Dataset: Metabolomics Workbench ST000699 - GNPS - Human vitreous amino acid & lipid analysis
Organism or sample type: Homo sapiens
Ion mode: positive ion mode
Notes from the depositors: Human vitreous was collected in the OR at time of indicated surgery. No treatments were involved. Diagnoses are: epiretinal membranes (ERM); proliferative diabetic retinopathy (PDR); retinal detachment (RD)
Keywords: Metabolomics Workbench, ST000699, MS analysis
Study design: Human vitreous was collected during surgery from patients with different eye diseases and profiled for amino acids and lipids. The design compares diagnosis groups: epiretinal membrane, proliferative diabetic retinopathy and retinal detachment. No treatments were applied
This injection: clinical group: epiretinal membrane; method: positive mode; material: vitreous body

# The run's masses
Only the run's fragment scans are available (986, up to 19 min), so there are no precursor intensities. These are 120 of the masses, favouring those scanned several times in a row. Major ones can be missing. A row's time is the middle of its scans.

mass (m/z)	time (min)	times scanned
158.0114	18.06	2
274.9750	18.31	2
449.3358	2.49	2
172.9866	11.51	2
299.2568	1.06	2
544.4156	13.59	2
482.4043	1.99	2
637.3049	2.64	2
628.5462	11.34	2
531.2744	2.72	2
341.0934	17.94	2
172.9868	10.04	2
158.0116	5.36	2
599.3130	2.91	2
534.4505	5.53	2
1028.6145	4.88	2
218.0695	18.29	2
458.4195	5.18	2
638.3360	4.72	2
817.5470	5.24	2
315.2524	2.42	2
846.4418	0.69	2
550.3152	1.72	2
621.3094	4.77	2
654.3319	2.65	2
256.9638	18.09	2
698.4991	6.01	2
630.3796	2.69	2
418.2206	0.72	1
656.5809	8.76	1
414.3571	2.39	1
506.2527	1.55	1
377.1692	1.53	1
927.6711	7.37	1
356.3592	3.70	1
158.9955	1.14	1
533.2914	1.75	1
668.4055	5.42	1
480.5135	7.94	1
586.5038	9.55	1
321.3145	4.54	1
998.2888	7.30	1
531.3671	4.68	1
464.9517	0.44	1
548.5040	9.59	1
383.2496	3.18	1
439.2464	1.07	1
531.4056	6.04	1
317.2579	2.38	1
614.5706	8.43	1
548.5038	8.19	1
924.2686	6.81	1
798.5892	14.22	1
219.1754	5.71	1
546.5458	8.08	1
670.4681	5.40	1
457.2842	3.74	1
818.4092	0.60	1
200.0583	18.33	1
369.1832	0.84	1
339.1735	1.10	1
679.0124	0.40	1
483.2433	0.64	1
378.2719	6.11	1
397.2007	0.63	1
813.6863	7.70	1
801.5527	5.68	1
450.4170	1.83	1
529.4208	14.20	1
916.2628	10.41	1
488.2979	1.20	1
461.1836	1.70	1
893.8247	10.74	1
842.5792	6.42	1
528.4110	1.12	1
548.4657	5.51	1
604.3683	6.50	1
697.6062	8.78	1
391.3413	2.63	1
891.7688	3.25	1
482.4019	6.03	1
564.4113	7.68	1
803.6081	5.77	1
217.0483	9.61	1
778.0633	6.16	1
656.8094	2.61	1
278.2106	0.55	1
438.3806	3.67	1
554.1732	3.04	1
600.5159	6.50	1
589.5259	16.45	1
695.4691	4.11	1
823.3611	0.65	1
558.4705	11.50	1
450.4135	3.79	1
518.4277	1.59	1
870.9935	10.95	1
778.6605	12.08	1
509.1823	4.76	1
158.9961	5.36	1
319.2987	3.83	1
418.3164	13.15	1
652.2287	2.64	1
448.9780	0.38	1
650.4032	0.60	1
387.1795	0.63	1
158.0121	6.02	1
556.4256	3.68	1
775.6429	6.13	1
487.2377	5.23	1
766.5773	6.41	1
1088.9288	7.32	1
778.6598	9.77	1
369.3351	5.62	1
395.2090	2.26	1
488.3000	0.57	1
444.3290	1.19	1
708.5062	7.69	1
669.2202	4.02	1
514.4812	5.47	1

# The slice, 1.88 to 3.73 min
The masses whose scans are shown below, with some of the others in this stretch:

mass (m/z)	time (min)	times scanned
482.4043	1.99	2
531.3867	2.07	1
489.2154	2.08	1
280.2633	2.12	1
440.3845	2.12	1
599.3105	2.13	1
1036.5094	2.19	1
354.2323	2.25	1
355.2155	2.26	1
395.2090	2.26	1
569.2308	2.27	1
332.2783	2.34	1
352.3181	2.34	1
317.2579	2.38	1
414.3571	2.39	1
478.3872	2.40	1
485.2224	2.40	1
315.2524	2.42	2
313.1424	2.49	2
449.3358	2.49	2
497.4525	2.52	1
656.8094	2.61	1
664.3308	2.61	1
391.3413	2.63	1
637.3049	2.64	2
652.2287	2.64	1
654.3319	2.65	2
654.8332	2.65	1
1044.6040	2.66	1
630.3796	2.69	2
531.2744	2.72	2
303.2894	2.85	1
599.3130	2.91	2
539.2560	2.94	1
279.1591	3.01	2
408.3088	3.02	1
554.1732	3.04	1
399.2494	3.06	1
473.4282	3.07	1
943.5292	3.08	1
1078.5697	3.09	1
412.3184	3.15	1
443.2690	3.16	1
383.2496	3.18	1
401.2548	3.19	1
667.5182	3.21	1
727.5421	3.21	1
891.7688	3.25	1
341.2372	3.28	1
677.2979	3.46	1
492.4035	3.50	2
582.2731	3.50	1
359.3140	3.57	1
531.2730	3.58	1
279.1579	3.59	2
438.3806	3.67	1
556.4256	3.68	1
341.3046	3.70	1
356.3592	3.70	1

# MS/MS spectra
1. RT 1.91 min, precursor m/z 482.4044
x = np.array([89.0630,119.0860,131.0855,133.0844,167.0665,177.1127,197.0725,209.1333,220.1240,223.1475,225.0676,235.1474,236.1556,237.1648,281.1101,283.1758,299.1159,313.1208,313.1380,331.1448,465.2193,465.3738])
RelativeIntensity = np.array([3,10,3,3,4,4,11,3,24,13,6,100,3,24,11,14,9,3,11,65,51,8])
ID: Ion formula C25H56NO7+; adduct and structure open. A better scan would help confirm this.

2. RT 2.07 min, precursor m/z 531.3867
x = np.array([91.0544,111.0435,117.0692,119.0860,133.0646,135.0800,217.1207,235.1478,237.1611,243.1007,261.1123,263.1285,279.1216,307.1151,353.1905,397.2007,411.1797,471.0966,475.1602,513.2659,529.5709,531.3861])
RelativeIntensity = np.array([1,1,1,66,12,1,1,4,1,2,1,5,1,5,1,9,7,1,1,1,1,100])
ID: Ion C27H56NaO8+, likely [M+Na]+ of C27H56O8; structure open. (p = 0.85). Class: Organooxygen compounds. Another ion of the same compound would help confirm this.
Annotated peaks: 119.0860 C9H11+ | 133.0646 C9H9O+ | 531.3861 C27H56NaO8+ (precursor)

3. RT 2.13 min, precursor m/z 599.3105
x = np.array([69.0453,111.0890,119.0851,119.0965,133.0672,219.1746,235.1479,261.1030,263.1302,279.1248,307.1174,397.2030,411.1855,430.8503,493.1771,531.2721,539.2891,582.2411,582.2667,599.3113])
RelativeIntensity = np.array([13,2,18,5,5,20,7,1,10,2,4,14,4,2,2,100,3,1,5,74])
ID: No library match. Formula: undetermined. Low-mass fragments fit 119.0851 C9H11+, 69.0453 C3H5N2+.

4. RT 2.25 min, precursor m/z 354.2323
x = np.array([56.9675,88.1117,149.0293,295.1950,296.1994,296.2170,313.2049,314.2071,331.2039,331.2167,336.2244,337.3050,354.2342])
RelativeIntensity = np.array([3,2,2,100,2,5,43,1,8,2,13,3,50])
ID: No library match. Formula: undetermined.

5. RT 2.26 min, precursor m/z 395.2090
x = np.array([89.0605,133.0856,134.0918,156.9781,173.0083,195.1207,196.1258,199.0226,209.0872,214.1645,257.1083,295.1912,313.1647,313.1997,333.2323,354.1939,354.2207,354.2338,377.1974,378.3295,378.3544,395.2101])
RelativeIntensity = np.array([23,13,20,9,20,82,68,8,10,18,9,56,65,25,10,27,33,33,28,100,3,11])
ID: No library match. Formula: undetermined. Losses from the precursor: H2O to 377.1974. Low-mass fragments fit 89.0605 C4H9O2+. Possible markers: 89.0605 (polyethylene glycol unit).

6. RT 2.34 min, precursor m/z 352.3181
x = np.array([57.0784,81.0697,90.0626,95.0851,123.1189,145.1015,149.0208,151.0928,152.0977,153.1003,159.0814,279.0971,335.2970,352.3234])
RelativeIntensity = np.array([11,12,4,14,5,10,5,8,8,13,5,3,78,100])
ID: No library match. Formula: undetermined. Low-mass fragments fit 145.1015 C11H13+, 95.0851 C7H11+, 81.0697 C6H9+.

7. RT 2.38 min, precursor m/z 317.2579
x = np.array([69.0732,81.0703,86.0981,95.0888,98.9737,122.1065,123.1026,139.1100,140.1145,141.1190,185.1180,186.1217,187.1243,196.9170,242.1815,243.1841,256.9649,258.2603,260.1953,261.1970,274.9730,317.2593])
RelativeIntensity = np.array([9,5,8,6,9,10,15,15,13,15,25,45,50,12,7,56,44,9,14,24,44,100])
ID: Best ion formula, uncertain: C20H33N2O+.

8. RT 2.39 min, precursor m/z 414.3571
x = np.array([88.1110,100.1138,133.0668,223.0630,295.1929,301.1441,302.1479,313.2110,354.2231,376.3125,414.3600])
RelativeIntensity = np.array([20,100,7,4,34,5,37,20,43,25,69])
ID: Best ion formula, uncertain: C24H48NO4+.

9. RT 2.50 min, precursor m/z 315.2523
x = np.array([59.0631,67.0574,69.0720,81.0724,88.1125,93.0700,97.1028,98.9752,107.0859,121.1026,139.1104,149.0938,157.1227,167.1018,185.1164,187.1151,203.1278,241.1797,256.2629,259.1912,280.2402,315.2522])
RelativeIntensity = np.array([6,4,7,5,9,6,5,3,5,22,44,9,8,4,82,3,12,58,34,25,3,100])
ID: [M+H]+ of C18H34O4; best candidate, uncertain: Dibutyl sebacate, CCCCOC(=O)CCCCCCCCC(=O)OCCCC. (p = 0.52). Class: Fatty Acyls. A better scan would help confirm this.
Annotated peaks: 93.0700 C7H9+ | 107.0859 C8H11+ | 157.1227 C9H17O2+ | 185.1164 C10H17O3+ | 203.1278 C10H19O4+ | 241.1797 C14H25O3+ | 259.1912 C14H27O4+ | 315.2522 C18H35O4+ (precursor)
Ranked candidates for C18H34O4 [M+H]+: 0.52 Dibutyl sebacate, CCCCOC(=O)CCCCCCCCC(=O)OCCCC | 0.06 dibutyl 2-ethyloctanedioate, CCCCOC(=O)CCCCCC(CC)C(=O)OCCCC | 0.42 other

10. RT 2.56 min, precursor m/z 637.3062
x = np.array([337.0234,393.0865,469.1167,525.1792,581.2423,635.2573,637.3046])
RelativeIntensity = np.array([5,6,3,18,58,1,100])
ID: Best ion formula, uncertain: C33H51O8P2+. Another ion of the same compound would help confirm this. (p = 0.76).
Annotated peaks: 337.0234 C11H15O8P2+ | 393.0865 C15H23O8P2+ | 469.1167 C21H27O8P2+ | 525.1792 C25H35O8P2+ | 581.2423 C29H43O8P2+ | 637.3046 C33H51O8P2+ (precursor)

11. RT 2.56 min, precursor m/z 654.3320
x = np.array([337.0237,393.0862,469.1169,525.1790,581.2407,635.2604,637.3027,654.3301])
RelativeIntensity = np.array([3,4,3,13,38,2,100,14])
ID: [M+NH4]+ of C33H50O8P2; best candidate, uncertain: CC(C)(C)c1ccc(OP2(=O)OCC3(CO2)COP(=O)(Oc2ccc(C(C)(C)C)cc2C(C)(C)C)OC3)c(C(C)(C)C)c1. (p = 0.63).
Annotated peaks: 393.0862 C15H23O8P2+ | 525.1790 C25H35O8P2+ | 581.2407 C29H43O8P2+ | 637.3027 C33H51O8P2+ | 654.3301 C33H54NO8P2+ (precursor)
Ranked candidates for C33H50O8P2 [M+NH4]+: 0.63 CC(C)(C)c1ccc(OP2(=O)OCC3(CO2)COP(=O)(Oc2ccc(C(C)(C)C)cc2C(C)(C)C)OC3)c(C(C)(C)C)c1 | 0.37 other

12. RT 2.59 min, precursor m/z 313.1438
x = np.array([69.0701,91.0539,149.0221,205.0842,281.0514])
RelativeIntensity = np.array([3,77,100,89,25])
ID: Ion formula C19H21O4+; adduct and structure open. A better scan would help confirm this.

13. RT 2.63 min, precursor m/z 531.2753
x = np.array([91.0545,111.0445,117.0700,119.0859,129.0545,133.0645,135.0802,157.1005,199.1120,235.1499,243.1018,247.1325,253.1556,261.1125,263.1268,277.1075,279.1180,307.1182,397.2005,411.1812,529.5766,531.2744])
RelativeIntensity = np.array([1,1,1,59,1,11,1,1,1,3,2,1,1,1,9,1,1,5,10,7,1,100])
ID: Best ion formula, uncertain: C33H39O6+. Another ion of the same compound would help confirm this. (p = 0.87).
Annotated peaks: 119.0859 C9H11+ | 133.0645 C9H9O+ | 235.1499 C18H19+ | 263.1268 C15H19O4+ | 307.1182 C16H19O6+ | 397.2005 C24H29O5+ | 411.1812 C24H27O6+ | 531.2744 C33H39O6+ (precursor)

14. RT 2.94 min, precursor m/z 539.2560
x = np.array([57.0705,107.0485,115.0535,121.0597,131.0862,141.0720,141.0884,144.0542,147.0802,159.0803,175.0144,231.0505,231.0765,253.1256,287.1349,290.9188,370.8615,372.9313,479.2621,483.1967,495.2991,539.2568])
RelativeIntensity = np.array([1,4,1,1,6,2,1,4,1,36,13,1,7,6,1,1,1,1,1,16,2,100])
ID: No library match. Formula: undetermined. Losses from the precursor: C4H8 to 483.1967. Low-mass fragments fit 131.0862 C10H11+.

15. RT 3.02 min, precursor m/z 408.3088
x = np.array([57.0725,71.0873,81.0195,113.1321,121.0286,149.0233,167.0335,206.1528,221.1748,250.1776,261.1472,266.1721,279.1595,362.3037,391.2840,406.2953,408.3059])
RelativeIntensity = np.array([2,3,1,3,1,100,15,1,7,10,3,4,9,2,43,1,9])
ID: Ion C24H42NO4+, likely [M+NH4]+ of C24H38O4; structure open. (p = 0.87). Class: Benzene and substituted derivatives.
Annotated peaks: 149.0233 C8H5O3+ | 167.0335 C8H7O4+ | 221.1748 C11H25O4+ | 279.1595 C16H23O4+ | 391.2840 C24H39O4+

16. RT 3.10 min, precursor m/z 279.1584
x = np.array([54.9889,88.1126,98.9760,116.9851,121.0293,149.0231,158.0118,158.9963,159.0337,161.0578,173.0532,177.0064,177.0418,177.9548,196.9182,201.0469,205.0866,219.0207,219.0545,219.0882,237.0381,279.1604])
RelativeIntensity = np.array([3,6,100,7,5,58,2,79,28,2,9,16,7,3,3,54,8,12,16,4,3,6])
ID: Reads as calcium adduct ion (CaC10H27N2O4+). (p = 0.73)

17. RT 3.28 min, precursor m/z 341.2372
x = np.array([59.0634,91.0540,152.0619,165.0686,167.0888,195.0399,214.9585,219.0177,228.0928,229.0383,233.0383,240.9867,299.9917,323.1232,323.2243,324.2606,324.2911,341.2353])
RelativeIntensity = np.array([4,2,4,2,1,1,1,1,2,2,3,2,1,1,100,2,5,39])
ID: Reads as calcium adduct ion (CaC18H37O3+). (p = 0.53)

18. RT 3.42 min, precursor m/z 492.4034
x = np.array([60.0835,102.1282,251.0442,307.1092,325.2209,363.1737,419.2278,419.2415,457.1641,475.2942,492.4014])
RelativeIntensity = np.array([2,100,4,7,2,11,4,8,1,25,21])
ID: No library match. Candidate ion formulas, none certain: C30H54NO4+ 0.18. Low-mass fragments fit 102.1282 C6H16N+.

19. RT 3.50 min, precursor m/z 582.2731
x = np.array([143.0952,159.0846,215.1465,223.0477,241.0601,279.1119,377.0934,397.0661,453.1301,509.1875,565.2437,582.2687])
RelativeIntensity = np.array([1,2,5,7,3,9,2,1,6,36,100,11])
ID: Best ion formula, uncertain: C29H46NO7P2+.

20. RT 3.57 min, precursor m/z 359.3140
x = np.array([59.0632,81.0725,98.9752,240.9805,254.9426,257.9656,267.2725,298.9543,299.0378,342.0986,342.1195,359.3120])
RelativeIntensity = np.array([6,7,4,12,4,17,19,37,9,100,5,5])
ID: Ion formula C21H43O4+; adduct and structure open. A better scan would help confirm this. Much of the strong signal is not assigned to this ion.

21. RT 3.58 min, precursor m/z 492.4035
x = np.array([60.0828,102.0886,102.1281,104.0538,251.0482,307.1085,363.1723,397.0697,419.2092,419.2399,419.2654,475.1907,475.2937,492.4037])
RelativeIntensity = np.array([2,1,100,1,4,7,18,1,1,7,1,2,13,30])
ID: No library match. Candidate ion formulas, none certain: C30H54NO4+ 0.15. Low-mass fragments fit 102.1281 C6H16N+.

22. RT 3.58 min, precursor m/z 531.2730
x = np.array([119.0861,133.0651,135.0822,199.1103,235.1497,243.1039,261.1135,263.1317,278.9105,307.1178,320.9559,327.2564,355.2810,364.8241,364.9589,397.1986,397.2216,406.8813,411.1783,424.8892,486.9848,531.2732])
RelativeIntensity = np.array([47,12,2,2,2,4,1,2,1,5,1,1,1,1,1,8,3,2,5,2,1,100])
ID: Best ion formula, uncertain: C33H39O6+. Another ion of the same compound would help confirm this. (p = 0.82).
Annotated peaks: 119.0861 C9H11+ | 133.0651 C9H9O+ | 307.1178 C16H19O6+ | 397.1986 C24H29O5+ | 411.1783 C24H27O6+ | 531.2732 C33H39O6+ (precursor)

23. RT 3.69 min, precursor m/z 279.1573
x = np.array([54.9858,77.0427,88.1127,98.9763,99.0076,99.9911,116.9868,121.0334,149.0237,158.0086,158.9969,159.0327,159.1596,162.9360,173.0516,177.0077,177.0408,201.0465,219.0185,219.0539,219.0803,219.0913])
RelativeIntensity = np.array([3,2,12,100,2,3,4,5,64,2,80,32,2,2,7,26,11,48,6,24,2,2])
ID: Reads as calcium adduct ion (CaC10H27N2O4+). (p = 0.73)

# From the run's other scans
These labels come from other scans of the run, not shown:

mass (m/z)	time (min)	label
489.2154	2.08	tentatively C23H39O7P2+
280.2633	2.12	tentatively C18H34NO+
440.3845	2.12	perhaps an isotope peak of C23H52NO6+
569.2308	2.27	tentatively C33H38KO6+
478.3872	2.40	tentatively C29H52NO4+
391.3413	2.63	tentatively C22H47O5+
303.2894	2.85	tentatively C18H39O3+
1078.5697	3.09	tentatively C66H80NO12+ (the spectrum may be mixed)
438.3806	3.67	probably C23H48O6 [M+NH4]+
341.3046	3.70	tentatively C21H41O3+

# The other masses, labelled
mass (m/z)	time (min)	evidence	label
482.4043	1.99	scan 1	probably C25H56NO7+, in a PEG-type series, so probably a contaminant
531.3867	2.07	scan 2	probably C27H56O8 [M+Na]+
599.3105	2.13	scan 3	unknown
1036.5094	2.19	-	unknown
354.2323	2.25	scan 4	unknown
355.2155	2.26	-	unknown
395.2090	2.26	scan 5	unknown
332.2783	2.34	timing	probably [M+NH4]+ of the molecule that gives 315.2524 (tentatively Dibutyl sebacate), usually a lab contaminant
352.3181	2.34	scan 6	unknown
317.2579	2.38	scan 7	tentatively C20H33N2O+
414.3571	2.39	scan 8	tentatively C24H48NO4+
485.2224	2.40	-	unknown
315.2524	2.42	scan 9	tentatively Dibutyl sebacate, C18H34O4 [M+H]+, usually a lab contaminant
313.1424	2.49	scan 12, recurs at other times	probably C19H21O4+ (perhaps background, or a peak's tail)
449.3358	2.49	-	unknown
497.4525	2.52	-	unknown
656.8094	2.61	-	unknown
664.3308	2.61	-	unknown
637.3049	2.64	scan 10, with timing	probably [M+H]+ of the molecule that gives 654.3319 (C33H50O8P2), usually a lab contaminant
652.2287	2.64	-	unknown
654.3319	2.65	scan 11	tentatively CC(C)(C)c1ccc(OP2(=O)OCC3(CO2)COP(=O)(Oc2ccc(C(C)(C)C)cc2C(C)(C)C)OC3)c(C(C)(C)C)c1, C33H50O8P2 [M+NH4]+, usually a lab contaminant
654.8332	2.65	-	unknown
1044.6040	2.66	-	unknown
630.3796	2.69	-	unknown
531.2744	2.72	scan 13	tentatively C33H39O6+
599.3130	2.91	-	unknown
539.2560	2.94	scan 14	unknown
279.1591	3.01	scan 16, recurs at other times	probably a calcium adduct ion (perhaps background, or a peak's tail)
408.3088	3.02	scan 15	probably C24H38O4 [M+NH4]+
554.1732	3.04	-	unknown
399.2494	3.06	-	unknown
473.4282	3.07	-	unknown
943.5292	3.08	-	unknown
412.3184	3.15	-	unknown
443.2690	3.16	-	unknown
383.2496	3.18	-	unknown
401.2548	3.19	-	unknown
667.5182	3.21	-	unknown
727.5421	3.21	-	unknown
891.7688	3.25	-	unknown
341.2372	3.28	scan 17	probably a calcium adduct ion
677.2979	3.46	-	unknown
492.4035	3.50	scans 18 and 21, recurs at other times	unknown (perhaps background, or a peak's tail)
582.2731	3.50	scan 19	tentatively C29H46NO7P2+
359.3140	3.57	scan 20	probably C21H43O4+ (the spectrum may be mixed)
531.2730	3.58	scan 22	tentatively C33H39O6+
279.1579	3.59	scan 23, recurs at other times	probably a calcium adduct ion (perhaps background, or a peak's tail)
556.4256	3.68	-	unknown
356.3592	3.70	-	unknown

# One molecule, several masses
- At 2.42 min, 2 masses probably come from one molecule, tentatively Dibutyl sebacate (C18H34O4), usually a lab contaminant: 315.2524 [M+H]+ and 332.2783 [M+NH4]+.
- At 2.65 min, 2 masses probably come from one molecule, tentatively CC(C)(C)c1ccc(OP2(=O)OCC3(CO2)COP(=O)(Oc2ccc(C(C)(C)C)cc2C(C)(C)C)OC3)c(C(C)(C)C)c1 (C33H50O8P2), usually a lab contaminant: 654.3319 [M+NH4]+ and 637.3049 [M+H]+.